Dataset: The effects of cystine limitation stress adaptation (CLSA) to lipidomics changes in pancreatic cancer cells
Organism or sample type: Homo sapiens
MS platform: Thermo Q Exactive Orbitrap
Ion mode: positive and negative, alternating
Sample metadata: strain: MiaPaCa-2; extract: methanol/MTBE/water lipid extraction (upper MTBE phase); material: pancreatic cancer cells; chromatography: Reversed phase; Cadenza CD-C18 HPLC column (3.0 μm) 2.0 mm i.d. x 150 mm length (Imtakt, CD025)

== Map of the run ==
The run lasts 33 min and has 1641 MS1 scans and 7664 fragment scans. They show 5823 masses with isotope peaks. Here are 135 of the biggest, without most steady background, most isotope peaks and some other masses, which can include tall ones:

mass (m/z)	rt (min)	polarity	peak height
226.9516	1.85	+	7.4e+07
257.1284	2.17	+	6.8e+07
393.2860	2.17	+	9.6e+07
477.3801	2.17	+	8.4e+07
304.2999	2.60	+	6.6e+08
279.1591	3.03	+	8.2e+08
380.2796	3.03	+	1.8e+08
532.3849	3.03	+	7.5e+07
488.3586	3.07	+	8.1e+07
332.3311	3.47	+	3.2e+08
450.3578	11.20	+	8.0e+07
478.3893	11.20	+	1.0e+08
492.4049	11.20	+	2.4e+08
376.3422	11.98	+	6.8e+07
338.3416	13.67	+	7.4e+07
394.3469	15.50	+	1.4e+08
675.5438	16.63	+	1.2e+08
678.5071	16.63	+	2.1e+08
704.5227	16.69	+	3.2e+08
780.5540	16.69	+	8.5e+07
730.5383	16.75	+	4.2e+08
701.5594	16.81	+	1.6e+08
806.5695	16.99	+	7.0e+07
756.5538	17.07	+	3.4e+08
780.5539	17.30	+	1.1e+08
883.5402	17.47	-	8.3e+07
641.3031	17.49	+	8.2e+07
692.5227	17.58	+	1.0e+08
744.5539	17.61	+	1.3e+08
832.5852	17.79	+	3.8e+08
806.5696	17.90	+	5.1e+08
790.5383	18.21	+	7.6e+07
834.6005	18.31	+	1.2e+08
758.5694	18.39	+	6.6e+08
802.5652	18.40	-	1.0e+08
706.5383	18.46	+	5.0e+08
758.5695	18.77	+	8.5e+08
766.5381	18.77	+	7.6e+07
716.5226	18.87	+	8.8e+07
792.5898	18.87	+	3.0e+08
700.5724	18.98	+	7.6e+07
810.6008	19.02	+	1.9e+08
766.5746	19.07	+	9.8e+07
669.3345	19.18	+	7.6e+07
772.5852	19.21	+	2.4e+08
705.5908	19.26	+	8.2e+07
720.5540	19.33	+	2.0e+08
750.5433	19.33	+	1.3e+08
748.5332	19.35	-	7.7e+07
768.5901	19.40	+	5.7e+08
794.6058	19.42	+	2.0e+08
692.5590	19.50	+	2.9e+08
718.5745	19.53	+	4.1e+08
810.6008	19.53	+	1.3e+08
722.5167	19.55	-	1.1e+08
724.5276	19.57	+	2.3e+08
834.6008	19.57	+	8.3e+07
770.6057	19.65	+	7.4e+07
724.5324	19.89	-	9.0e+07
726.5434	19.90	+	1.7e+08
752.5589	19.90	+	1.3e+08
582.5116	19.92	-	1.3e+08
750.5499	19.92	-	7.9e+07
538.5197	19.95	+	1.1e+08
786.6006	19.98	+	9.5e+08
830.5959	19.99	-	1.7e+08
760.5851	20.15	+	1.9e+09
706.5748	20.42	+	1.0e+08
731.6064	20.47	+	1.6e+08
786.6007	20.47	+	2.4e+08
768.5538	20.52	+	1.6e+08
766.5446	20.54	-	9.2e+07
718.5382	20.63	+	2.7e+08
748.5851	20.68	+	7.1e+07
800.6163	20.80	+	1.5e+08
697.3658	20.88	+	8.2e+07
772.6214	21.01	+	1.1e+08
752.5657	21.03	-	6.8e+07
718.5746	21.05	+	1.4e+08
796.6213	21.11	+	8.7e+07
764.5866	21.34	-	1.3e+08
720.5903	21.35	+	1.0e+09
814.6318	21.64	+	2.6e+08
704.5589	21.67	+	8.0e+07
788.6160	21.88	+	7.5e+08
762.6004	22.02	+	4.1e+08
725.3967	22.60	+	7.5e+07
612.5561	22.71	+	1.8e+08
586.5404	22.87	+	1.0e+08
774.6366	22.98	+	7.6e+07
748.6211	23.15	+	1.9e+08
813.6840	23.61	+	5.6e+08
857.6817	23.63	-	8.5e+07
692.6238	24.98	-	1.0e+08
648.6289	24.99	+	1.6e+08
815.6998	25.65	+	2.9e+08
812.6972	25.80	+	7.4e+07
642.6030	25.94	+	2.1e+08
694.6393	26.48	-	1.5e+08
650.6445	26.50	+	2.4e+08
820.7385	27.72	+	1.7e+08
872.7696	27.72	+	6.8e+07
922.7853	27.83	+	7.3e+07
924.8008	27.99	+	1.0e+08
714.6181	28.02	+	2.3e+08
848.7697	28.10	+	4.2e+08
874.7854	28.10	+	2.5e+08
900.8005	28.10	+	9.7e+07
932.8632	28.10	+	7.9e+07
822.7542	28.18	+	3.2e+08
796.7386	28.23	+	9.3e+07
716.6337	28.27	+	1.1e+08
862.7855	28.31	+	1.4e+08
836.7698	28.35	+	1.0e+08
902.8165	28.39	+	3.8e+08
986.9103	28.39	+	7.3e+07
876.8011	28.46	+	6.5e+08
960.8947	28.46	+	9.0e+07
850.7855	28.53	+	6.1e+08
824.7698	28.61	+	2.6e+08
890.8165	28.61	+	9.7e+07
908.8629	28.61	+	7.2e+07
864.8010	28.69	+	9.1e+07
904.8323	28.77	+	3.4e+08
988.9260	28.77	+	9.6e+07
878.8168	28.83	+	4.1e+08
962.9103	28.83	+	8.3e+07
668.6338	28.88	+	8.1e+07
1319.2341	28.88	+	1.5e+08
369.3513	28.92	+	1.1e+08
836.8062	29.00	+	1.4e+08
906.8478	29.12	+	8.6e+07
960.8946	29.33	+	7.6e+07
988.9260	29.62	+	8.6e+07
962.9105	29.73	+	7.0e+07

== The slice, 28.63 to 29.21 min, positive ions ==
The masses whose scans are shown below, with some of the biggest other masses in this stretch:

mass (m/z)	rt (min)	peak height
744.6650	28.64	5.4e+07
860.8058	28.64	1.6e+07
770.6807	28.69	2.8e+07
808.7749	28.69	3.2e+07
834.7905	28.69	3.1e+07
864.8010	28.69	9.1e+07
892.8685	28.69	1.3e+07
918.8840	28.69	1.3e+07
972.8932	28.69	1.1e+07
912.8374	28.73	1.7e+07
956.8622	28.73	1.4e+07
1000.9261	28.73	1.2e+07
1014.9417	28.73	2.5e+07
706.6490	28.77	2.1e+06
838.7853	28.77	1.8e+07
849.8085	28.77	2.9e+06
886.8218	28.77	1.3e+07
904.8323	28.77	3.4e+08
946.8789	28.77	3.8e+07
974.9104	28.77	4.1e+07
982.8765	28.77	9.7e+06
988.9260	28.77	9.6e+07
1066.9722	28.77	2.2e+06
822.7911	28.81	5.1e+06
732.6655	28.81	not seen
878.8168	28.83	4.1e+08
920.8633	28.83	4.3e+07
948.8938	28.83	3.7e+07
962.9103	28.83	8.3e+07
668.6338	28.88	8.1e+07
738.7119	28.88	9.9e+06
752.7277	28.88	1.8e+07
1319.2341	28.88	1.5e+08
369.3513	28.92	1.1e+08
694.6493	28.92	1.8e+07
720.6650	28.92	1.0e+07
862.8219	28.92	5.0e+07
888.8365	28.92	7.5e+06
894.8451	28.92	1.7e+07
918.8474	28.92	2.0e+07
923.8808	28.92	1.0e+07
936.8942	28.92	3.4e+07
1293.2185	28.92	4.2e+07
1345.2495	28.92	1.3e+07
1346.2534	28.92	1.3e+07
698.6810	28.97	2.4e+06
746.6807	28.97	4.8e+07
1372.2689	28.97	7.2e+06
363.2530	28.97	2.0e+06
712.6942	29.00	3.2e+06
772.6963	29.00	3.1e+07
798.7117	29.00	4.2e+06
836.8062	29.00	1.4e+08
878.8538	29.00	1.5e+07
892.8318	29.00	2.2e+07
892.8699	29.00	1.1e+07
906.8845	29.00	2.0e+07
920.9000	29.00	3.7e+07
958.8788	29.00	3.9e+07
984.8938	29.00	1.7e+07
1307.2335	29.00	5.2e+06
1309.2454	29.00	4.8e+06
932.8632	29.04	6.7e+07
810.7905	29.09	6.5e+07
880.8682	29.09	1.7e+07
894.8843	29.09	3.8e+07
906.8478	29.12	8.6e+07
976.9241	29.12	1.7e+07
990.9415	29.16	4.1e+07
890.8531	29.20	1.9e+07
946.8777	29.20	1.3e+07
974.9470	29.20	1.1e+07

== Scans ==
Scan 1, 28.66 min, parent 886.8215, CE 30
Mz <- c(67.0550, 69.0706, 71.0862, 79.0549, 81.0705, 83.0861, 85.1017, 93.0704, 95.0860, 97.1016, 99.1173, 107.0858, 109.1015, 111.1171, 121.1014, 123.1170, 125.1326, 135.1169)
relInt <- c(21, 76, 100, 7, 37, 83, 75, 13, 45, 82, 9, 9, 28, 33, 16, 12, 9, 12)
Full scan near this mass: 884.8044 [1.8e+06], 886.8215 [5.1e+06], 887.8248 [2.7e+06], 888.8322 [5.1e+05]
Ion C57H108NO5+, likely [M+NH4]+ of C57H104O5; structure open.
Assigned peaks: 67.0550: C5H7+; 69.0706: C5H9+; 71.0862: C5H11+; 79.0549: C6H7+; 81.0705: C6H9+; 83.0861: C6H11+; 85.1017: C6H13+; 93.0704: C7H9+; 95.0860: C7H11+; 97.1016: C7H13+; 99.1173: C7H15+; 107.0858: C8H11+; 109.1015: C8H13+; 111.1171: C8H15+; 121.1014: C9H13+; 123.1170: C9H15+; 125.1326: C9H17+; 135.1169: C10H15+

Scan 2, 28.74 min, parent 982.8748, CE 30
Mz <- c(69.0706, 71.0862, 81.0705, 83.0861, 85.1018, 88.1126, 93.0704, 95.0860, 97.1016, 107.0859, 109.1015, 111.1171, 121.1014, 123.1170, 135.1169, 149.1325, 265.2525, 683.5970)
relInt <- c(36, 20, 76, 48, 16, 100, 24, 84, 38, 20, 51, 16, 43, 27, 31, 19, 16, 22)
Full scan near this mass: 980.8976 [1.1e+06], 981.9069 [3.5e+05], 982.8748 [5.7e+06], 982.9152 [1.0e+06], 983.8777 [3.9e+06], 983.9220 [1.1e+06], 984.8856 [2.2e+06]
Small ions: 149.1325 C11H17+, 135.1169 C10H15+, 123.1170 C9H15+, 121.1014 C9H13+, 111.1171 C8H15+, 109.1015 C8H13+, 107.0859 C8H11+, 97.1016 C7H13+, 95.0860 C7H11+, 93.0704 C7H9+, 88.1126 C5H14N+, 85.1018 C6H13+, 83.0861 C6H11+, 81.0705 C6H9+, 71.0862 C5H11+, 69.0706 C5H9+.

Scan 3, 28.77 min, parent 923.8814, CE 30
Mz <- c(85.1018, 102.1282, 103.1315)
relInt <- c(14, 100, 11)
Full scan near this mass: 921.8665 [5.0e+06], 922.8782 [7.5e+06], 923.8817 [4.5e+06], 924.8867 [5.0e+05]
Small ions: 102.1282 C6H16N+, 85.1018 C6H13+.

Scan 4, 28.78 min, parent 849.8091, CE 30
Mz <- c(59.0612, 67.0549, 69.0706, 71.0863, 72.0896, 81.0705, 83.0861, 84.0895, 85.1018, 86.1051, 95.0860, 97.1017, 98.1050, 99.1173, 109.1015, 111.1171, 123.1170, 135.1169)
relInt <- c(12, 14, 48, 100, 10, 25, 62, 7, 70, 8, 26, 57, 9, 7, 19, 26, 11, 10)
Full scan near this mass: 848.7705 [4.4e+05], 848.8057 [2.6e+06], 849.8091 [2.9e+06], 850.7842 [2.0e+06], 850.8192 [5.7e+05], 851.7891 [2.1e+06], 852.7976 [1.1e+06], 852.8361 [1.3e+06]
Small ions: 135.1169 C10H15+, 123.1170 C9H15+, 111.1171 C8H15+, 109.1015 C8H13+, 99.1173 C7H15+, 97.1017 C7H13+, 95.0860 C7H11+, 85.1018 C6H13+, 83.0861 C6H11+, 81.0705 C6H9+, 71.0863 C5H11+, 69.0706 C5H9+, 67.0549 C5H7+.

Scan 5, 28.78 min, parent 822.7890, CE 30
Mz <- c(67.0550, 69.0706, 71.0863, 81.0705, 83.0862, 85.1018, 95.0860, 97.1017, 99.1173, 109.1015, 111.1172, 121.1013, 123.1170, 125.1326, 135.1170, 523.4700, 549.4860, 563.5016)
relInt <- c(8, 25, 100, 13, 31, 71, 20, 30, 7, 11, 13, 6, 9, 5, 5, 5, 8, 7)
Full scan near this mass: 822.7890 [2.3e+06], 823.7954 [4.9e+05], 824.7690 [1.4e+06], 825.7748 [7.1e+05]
Tentative composition C52H104NO5+.
Assigned peaks: 67.0550: C5H7+; 69.0706: C5H9+; 71.0863: C5H11+; 81.0705: C6H9+; 83.0862: C6H11+; 85.1018: C6H13+; 95.0860: C7H11+; 97.1017: C7H13+; 99.1173: C7H15+; 109.1015: C8H13+; 111.1172: C8H15+; 121.1013: C9H13+; 123.1170: C9H15+; 125.1326: C9H17+; 135.1170: C10H15+; 523.4700: C33H63O4+

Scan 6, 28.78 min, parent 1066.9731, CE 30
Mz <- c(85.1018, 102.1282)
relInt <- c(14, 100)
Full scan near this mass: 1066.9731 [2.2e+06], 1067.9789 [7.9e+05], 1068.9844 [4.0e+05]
Tentative composition C69H128NO6+. A better scan would help confirm this.
Assigned peaks: 85.1018: C6H13+

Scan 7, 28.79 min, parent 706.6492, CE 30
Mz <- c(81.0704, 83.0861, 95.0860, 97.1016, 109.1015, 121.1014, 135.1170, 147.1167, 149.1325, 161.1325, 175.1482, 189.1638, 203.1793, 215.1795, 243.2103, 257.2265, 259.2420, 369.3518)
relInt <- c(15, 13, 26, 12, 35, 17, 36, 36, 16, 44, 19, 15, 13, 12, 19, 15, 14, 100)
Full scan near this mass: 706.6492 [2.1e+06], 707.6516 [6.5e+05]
[M+NH4]+ of CE 21:3, C48H80O2 (rule-based lipid annotation). Double-bond position and branching are not determined.
Assigned peaks: 81.0704: C6H9+; 83.0861: C6H11+; 95.0860: C7H11+; 97.1016: C7H13+; 109.1015: C8H13+; 121.1014: C9H13+; 135.1170: C10H15+; 147.1167: C11H15+; 149.1325: C11H17+; 161.1325: C12H17+; 175.1482: C13H19+; 189.1638: C14H21+; 203.1793: C15H23+; 215.1795: C16H23+; 243.2103: C18H27+; 257.2265: C19H29+; 259.2420: C19H31+; 369.3518: C27H45+

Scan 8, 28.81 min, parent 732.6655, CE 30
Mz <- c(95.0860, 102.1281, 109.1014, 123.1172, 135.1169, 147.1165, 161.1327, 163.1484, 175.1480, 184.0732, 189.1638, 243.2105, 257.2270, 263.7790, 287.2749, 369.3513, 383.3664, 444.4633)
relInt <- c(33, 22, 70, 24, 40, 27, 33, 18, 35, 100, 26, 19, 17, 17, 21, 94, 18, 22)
The ion is best explained as C50H86NO2+.
Assigned peaks: 95.0860: C7H11+; 109.1014: C8H13+; 123.1172: C9H15+; 135.1169: C10H15+; 147.1165: C11H15+; 161.1327: C12H17+; 163.1484: C12H19+; 175.1480: C13H19+; 189.1638: C14H21+; 243.2105: C18H27+; 257.2270: C19H29+; 287.2749: C21H35+; 369.3513: C27H45+; 383.3664: C28H47+

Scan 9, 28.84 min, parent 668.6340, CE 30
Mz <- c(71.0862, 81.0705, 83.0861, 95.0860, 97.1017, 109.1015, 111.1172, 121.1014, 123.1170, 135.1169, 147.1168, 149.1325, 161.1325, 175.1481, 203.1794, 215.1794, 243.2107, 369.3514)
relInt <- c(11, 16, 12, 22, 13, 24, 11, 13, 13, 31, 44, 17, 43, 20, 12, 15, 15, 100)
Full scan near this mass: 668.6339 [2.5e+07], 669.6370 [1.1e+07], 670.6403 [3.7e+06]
[M+NH4]+ of CE 18:1, C45H78O2 (rule-based lipid annotation).
Assigned peaks: 71.0862: C5H11+; 81.0705: C6H9+; 83.0861: C6H11+; 95.0860: C7H11+; 97.1017: C7H13+; 109.1015: C8H13+; 111.1172: C8H15+; 121.1014: C9H13+; 123.1170: C9H15+; 135.1169: C10H15+; 147.1168: C11H15+; 149.1325: C11H17+; 161.1325: C12H17+; 175.1481: C13H19+; 203.1794: C15H23+; 215.1794: C16H23+; 243.2107: C18H27+; 369.3514: C27H45+

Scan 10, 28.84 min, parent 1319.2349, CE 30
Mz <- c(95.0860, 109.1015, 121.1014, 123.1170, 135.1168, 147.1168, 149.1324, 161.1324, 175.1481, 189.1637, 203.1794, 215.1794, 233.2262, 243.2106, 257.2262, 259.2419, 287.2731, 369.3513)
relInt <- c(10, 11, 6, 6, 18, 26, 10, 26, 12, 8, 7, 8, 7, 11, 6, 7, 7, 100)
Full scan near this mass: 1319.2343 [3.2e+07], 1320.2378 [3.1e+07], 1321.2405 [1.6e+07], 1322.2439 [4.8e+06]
Elutes with scan 9, and the two masses fit one molecule, C45H78O2, as [M+NH4]+ there and [2M+NH4]+ here. Likely the lipid CE 18:1 (C45H78O2, [2M+NH4]+). This ion alone may not settle the call.
Assigned peaks: 95.0860: C7H11+; 109.1015: C8H13+; 121.1014: C9H13+; 123.1170: C9H15+; 135.1168: C10H15+; 147.1168: C11H15+; 149.1324: C11H17+; 161.1324: C12H17+; 175.1481: C13H19+; 189.1637: C14H21+; 203.1794: C15H23+; 215.1794: C16H23+; 233.2262: C17H29+; 243.2106: C18H27+; 257.2262: C19H29+; 259.2419: C19H31+; 287.2731: C21H35+; 369.3513: C27H45+

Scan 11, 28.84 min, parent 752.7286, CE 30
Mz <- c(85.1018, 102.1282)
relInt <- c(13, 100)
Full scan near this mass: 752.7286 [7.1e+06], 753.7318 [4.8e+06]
Tentative composition C51H94NO2+.
Assigned peaks: 85.1018: C6H13+

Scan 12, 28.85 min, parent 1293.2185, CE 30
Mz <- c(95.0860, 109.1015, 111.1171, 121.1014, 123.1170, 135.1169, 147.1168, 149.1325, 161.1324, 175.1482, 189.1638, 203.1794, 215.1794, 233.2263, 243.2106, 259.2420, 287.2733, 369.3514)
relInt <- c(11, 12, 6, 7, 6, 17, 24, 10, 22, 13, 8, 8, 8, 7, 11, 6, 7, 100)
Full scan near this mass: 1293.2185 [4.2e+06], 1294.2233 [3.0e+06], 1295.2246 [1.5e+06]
Small ions: 161.1324 C12H17+, 149.1325 C11H17+, 147.1168 C11H15+, 135.1169 C10H15+, 123.1170 C9H15+, 121.1014 C9H13+, 111.1171 C8H15+, 109.1015 C8H13+, 95.0860 C7H11+.

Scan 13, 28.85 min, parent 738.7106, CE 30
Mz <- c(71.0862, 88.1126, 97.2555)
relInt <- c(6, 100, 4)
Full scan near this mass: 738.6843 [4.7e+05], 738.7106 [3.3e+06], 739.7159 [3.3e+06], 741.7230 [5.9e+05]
Tentative composition C50H92NO2+.
Assigned peaks: 71.0862: C5H11+; 88.1126: C5H14N+

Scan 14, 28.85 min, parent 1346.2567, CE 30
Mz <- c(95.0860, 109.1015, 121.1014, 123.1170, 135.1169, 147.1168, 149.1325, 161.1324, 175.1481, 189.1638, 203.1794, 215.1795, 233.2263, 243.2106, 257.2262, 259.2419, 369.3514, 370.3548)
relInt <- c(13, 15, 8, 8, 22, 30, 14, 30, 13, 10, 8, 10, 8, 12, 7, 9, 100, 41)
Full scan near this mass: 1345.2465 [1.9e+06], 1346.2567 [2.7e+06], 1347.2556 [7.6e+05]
Small ions: 161.1324 C12H17+, 149.1325 C11H17+, 147.1168 C11H15+, 135.1169 C10H15+, 123.1170 C9H15+, 121.1014 C9H13+, 109.1015 C8H13+, 95.0860 C7H11+.

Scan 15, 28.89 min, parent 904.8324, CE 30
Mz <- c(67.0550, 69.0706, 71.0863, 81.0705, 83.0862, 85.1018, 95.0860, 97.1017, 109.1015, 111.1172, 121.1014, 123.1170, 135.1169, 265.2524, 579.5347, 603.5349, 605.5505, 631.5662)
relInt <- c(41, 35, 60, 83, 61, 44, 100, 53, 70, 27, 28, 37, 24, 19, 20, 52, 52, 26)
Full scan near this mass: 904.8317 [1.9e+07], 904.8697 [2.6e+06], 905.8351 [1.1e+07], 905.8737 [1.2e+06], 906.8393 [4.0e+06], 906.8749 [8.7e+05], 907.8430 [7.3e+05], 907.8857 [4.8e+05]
Lipid: TG 54:2 (C57H106O6, [M+NH4]+).
Assigned peaks: 67.0550: C5H7+; 69.0706: C5H9+; 71.0863: C5H11+; 81.0705: C6H9+; 83.0862: C6H11+; 85.1018: C6H13+; 95.0860: C7H11+; 97.1017: C7H13+; 109.1015: C8H13+; 111.1172: C8H15+; 121.1014: C9H13+; 123.1170: C9H15+; 135.1169: C10H15+; 265.2524: C18H33O+; 579.5347: C37H71O4+; 603.5349: C39H71O4+; 605.5505: C39H73O4+; 631.5662: C41H75O4+

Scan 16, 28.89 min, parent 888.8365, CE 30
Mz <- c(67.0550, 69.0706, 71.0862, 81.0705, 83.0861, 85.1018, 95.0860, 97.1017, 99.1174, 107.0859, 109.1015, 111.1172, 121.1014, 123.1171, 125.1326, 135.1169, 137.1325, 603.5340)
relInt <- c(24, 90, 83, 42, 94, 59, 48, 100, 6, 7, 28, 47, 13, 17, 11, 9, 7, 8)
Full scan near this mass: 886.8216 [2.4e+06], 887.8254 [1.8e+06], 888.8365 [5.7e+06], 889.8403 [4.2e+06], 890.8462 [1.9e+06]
Tentative composition C57H110NO5+.
Assigned peaks: 67.0550: C5H7+; 69.0706: C5H9+; 71.0862: C5H11+; 81.0705: C6H9+; 83.0861: C6H11+; 85.1018: C6H13+; 95.0860: C7H11+; 97.1017: C7H13+; 99.1174: C7H15+; 107.0859: C8H11+; 109.1015: C8H13+; 111.1172: C8H15+; 121.1014: C9H13+; 123.1171: C9H15+; 125.1326: C9H17+; 135.1169: C10H15+; 137.1325: C10H17+; 603.5340: C39H71O4+

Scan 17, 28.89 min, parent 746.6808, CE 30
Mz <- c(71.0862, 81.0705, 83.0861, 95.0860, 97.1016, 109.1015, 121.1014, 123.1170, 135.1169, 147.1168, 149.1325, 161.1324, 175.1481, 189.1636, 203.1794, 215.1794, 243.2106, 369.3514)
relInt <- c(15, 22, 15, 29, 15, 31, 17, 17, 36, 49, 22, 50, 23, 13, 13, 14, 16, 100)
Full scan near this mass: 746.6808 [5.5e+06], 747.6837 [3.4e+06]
A weak lead: CE 24:4, C51H84O2, [M+NH4]+.
Assigned peaks: 71.0862: C5H11+; 81.0705: C6H9+; 83.0861: C6H11+; 95.0860: C7H11+; 97.1016: C7H13+; 109.1015: C8H13+; 121.1014: C9H13+; 123.1170: C9H15+; 135.1169: C10H15+; 147.1168: C11H15+; 149.1325: C11H17+; 161.1324: C12H17+; 175.1481: C13H19+; 189.1636: C14H21+; 203.1794: C15H23+; 215.1794: C16H23+; 243.2106: C18H27+; 369.3514: C27H45+

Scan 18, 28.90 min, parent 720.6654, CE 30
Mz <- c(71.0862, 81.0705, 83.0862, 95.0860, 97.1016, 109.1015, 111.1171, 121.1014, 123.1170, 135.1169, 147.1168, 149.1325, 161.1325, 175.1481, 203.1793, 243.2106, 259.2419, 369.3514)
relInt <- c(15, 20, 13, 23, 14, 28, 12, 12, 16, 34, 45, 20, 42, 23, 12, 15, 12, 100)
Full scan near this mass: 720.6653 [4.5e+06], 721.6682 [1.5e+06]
CE 22:3, C49H82O2, [M+NH4]+; cholesteryl ester by its class-specific fragments.
Assigned peaks: 71.0862: C5H11+; 81.0705: C6H9+; 83.0862: C6H11+; 95.0860: C7H11+; 97.1016: C7H13+; 109.1015: C8H13+; 111.1171: C8H15+; 121.1014: C9H13+; 123.1170: C9H15+; 135.1169: C10H15+; 147.1168: C11H15+; 149.1325: C11H17+; 161.1325: C12H17+; 175.1481: C13H19+; 203.1793: C15H23+; 243.2106: C18H27+; 259.2419: C19H31+; 369.3514: C27H45+

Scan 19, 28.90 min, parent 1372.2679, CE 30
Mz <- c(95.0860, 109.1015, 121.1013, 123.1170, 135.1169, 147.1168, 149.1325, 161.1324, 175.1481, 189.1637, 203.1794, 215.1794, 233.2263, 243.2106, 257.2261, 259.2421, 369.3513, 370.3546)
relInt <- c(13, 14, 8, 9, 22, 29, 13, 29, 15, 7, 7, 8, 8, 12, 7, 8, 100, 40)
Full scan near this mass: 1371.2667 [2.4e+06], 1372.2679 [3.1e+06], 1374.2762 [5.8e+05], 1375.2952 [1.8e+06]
Small ions: 161.1324 C12H17+, 149.1325 C11H17+, 147.1168 C11H15+, 135.1169 C10H15+, 123.1170 C9H15+, 121.1013 C9H13+, 109.1015 C8H13+, 95.0860 C7H11+.

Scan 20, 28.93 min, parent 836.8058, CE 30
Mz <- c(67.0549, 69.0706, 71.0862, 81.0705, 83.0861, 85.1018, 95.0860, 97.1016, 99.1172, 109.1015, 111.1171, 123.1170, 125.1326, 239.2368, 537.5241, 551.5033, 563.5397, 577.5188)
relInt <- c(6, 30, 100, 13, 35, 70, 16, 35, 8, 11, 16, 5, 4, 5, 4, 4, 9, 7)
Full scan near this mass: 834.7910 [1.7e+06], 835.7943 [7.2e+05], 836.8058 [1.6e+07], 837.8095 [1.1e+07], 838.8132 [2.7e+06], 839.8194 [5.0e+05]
Ion C53H106NO5+, likely [M+NH4]+ of C53H102O5; structure open.
Assigned peaks: 67.0549: C5H7+; 69.0706: C5H9+; 71.0862: C5H11+; 81.0705: C6H9+; 83.0861: C6H11+; 85.1018: C6H13+; 95.0860: C7H11+; 97.1016: C7H13+; 99.1172: C7H15+; 109.1015: C8H13+; 111.1171: C8H15+; 123.1170: C9H15+; 125.1326: C9H17+; 239.2368: C16H31O+; 537.5241: C35H69O3+; 551.5033: C35H67O4+; 563.5397: C37H71O3+

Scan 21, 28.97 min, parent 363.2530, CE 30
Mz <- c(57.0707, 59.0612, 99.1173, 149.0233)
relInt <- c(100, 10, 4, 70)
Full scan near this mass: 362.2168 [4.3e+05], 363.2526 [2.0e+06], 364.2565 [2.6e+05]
Tentatively Diheptyl phthalate, CCCCCCCOC(=O)c1ccccc1C(=O)OCCCCCCC or a related isomer (C22H34O4, [M+H]+).
Assigned peaks: 57.0707: C4H9+; 149.0233: C8H5O3+

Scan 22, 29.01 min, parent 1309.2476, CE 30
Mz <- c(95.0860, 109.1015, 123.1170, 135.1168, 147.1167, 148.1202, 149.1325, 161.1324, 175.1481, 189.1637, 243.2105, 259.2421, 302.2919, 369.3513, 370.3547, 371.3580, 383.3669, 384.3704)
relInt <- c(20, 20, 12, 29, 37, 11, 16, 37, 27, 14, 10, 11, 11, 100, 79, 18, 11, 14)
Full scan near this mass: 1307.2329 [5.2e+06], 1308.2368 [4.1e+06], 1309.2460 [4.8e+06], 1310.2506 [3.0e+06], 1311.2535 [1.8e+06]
Small ions: 161.1324 C12H17+, 149.1325 C11H17+, 147.1167 C11H15+, 135.1168 C10H15+, 123.1170 C9H15+, 109.1015 C8H13+, 95.0860 C7H11+.

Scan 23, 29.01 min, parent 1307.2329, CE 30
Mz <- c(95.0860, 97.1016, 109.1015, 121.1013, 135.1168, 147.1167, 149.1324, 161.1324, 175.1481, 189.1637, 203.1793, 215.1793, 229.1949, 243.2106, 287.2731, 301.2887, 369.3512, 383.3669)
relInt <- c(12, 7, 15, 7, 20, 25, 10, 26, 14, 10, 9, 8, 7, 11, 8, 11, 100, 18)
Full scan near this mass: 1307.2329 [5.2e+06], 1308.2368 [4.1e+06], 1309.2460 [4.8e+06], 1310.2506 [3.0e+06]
Small ions: 161.1324 C12H17+, 149.1324 C11H17+, 147.1167 C11H15+, 135.1168 C10H15+, 121.1013 C9H13+, 109.1015 C8H13+, 97.1016 C7H13+, 95.0860 C7H11+.

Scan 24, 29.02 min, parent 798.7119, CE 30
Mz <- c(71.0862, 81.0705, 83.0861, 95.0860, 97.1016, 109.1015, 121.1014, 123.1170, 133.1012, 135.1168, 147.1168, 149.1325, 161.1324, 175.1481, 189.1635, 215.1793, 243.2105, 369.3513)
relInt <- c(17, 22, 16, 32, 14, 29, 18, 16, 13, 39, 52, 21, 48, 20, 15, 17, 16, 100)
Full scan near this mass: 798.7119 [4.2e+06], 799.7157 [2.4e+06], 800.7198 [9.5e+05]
Likely the lipid CE 28:6 (C55H88O2, [M+NH4]+).
Assigned peaks: 71.0862: C5H11+; 81.0705: C6H9+; 83.0861: C6H11+; 95.0860: C7H11+; 97.1016: C7H13+; 109.1015: C8H13+; 121.1014: C9H13+; 123.1170: C9H15+; 133.1012: C10H13+; 135.1168: C10H15+; 147.1168: C11H15+; 149.1325: C11H17+; 161.1324: C12H17+; 175.1481: C13H19+; 189.1635: C14H21+; 215.1793: C16H23+; 243.2105: C18H27+; 369.3513: C27H45+

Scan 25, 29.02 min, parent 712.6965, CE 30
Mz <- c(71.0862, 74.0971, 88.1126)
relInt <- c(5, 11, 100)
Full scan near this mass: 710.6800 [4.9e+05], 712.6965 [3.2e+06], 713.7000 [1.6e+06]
Tentative composition C48H90NO2+.
Assigned peaks: 71.0862: C5H11+

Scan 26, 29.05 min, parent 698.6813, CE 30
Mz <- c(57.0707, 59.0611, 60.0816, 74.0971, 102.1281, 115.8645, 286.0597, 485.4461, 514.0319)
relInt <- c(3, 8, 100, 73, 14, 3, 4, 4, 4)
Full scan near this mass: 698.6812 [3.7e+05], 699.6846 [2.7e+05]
Tentative composition C47H88NO2+.

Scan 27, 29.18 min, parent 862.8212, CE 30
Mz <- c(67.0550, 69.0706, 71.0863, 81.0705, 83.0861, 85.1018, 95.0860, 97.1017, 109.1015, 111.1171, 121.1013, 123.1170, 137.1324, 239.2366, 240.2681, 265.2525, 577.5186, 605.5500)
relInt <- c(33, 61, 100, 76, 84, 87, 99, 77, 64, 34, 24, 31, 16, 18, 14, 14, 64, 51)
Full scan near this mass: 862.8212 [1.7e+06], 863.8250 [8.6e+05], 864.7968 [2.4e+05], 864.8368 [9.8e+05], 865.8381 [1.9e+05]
Tentative composition C55H108NO5+.
Assigned peaks: 67.0550: C5H7+; 69.0706: C5H9+; 71.0863: C5H11+; 81.0705: C6H9+; 83.0861: C6H11+; 85.1018: C6H13+; 95.0860: C7H11+; 97.1017: C7H13+; 109.1015: C8H13+; 111.1171: C8H15+; 121.1013: C9H13+; 123.1170: C9H15+; 137.1324: C10H17+; 239.2366: C16H31O+; 240.2681: C16H34N+; 265.2525: C18H33O+; 577.5186: C37H69O4+; 605.5500: C39H73O4+

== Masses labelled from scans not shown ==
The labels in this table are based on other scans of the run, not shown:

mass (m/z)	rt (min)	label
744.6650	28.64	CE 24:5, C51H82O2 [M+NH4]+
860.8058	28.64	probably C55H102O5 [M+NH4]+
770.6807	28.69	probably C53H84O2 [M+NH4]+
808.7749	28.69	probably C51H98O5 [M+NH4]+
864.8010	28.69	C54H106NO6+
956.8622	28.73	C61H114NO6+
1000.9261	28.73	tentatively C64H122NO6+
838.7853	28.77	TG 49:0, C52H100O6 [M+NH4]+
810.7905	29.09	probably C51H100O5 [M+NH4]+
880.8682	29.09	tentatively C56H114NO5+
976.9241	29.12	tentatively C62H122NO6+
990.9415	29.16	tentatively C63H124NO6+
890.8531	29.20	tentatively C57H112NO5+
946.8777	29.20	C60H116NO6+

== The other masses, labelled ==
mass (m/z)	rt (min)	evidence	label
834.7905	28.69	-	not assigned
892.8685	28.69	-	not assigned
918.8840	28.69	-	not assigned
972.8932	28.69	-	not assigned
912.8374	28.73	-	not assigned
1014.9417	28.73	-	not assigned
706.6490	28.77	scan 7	CE 21:3, C48H80O2 [M+NH4]+
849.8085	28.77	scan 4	not assigned
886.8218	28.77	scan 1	probably C57H104O5 [M+NH4]+
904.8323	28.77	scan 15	TG 54:2, C57H106O6 [M+NH4]+
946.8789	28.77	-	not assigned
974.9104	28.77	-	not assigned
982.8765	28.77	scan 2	not assigned
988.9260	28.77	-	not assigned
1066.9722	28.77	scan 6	tentatively C69H128NO6+
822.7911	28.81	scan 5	tentatively C52H104NO5+
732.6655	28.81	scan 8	C50H86NO2+ (not in the survey scan, so doubtful)
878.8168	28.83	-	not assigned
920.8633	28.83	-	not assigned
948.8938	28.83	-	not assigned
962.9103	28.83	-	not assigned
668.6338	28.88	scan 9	CE 18:1, C45H78O2 [M+NH4]+
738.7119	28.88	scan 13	tentatively C50H92NO2+
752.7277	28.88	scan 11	tentatively C51H94NO2+
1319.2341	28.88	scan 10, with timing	probably [2M+NH4]+ of the molecule that gives 668.6338 (CE 18:1)
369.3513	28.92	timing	probably an in-source fragment of the molecule that gives 668.6338 (CE 18:1)
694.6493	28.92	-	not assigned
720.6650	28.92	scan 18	CE 22:3, C49H82O2 [M+NH4]+
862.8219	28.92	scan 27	tentatively C55H108NO5+
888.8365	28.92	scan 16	tentatively C57H110NO5+
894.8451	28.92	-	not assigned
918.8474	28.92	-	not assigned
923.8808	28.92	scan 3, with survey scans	probably an isotope peak of 922.8753
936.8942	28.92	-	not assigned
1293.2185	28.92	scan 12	not assigned
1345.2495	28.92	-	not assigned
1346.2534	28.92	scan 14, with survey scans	probably an isotope peak of 1345.2495
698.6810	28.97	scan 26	tentatively C47H88NO2+
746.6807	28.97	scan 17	tentatively CE 24:4, C51H84O2 [M+NH4]+
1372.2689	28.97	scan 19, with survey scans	probably an isotope peak of 1371.2665
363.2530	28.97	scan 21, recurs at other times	tentatively Diheptyl phthalate or an isomer, C22H34O4 [M+H]+, usually a lab contaminant (perhaps background, or a peak's tail)
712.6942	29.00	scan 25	tentatively C48H90NO2+
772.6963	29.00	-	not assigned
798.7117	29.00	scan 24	likely CE 28:6, C55H88O2 [M+NH4]+
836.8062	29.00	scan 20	probably C53H102O5 [M+NH4]+
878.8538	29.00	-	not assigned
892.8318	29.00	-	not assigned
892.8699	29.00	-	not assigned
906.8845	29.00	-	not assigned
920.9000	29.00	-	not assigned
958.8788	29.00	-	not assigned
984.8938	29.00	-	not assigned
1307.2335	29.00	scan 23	not assigned
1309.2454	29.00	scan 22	not assigned
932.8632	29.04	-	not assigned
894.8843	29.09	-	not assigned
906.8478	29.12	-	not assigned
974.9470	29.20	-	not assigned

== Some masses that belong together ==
- At 28.88 min, 3 masses probably come from one molecule, CE 18:1 (C45H78O2): 668.6338 [M+NH4]+, 1319.2341 [2M+NH4]+ and 369.3513 fragment.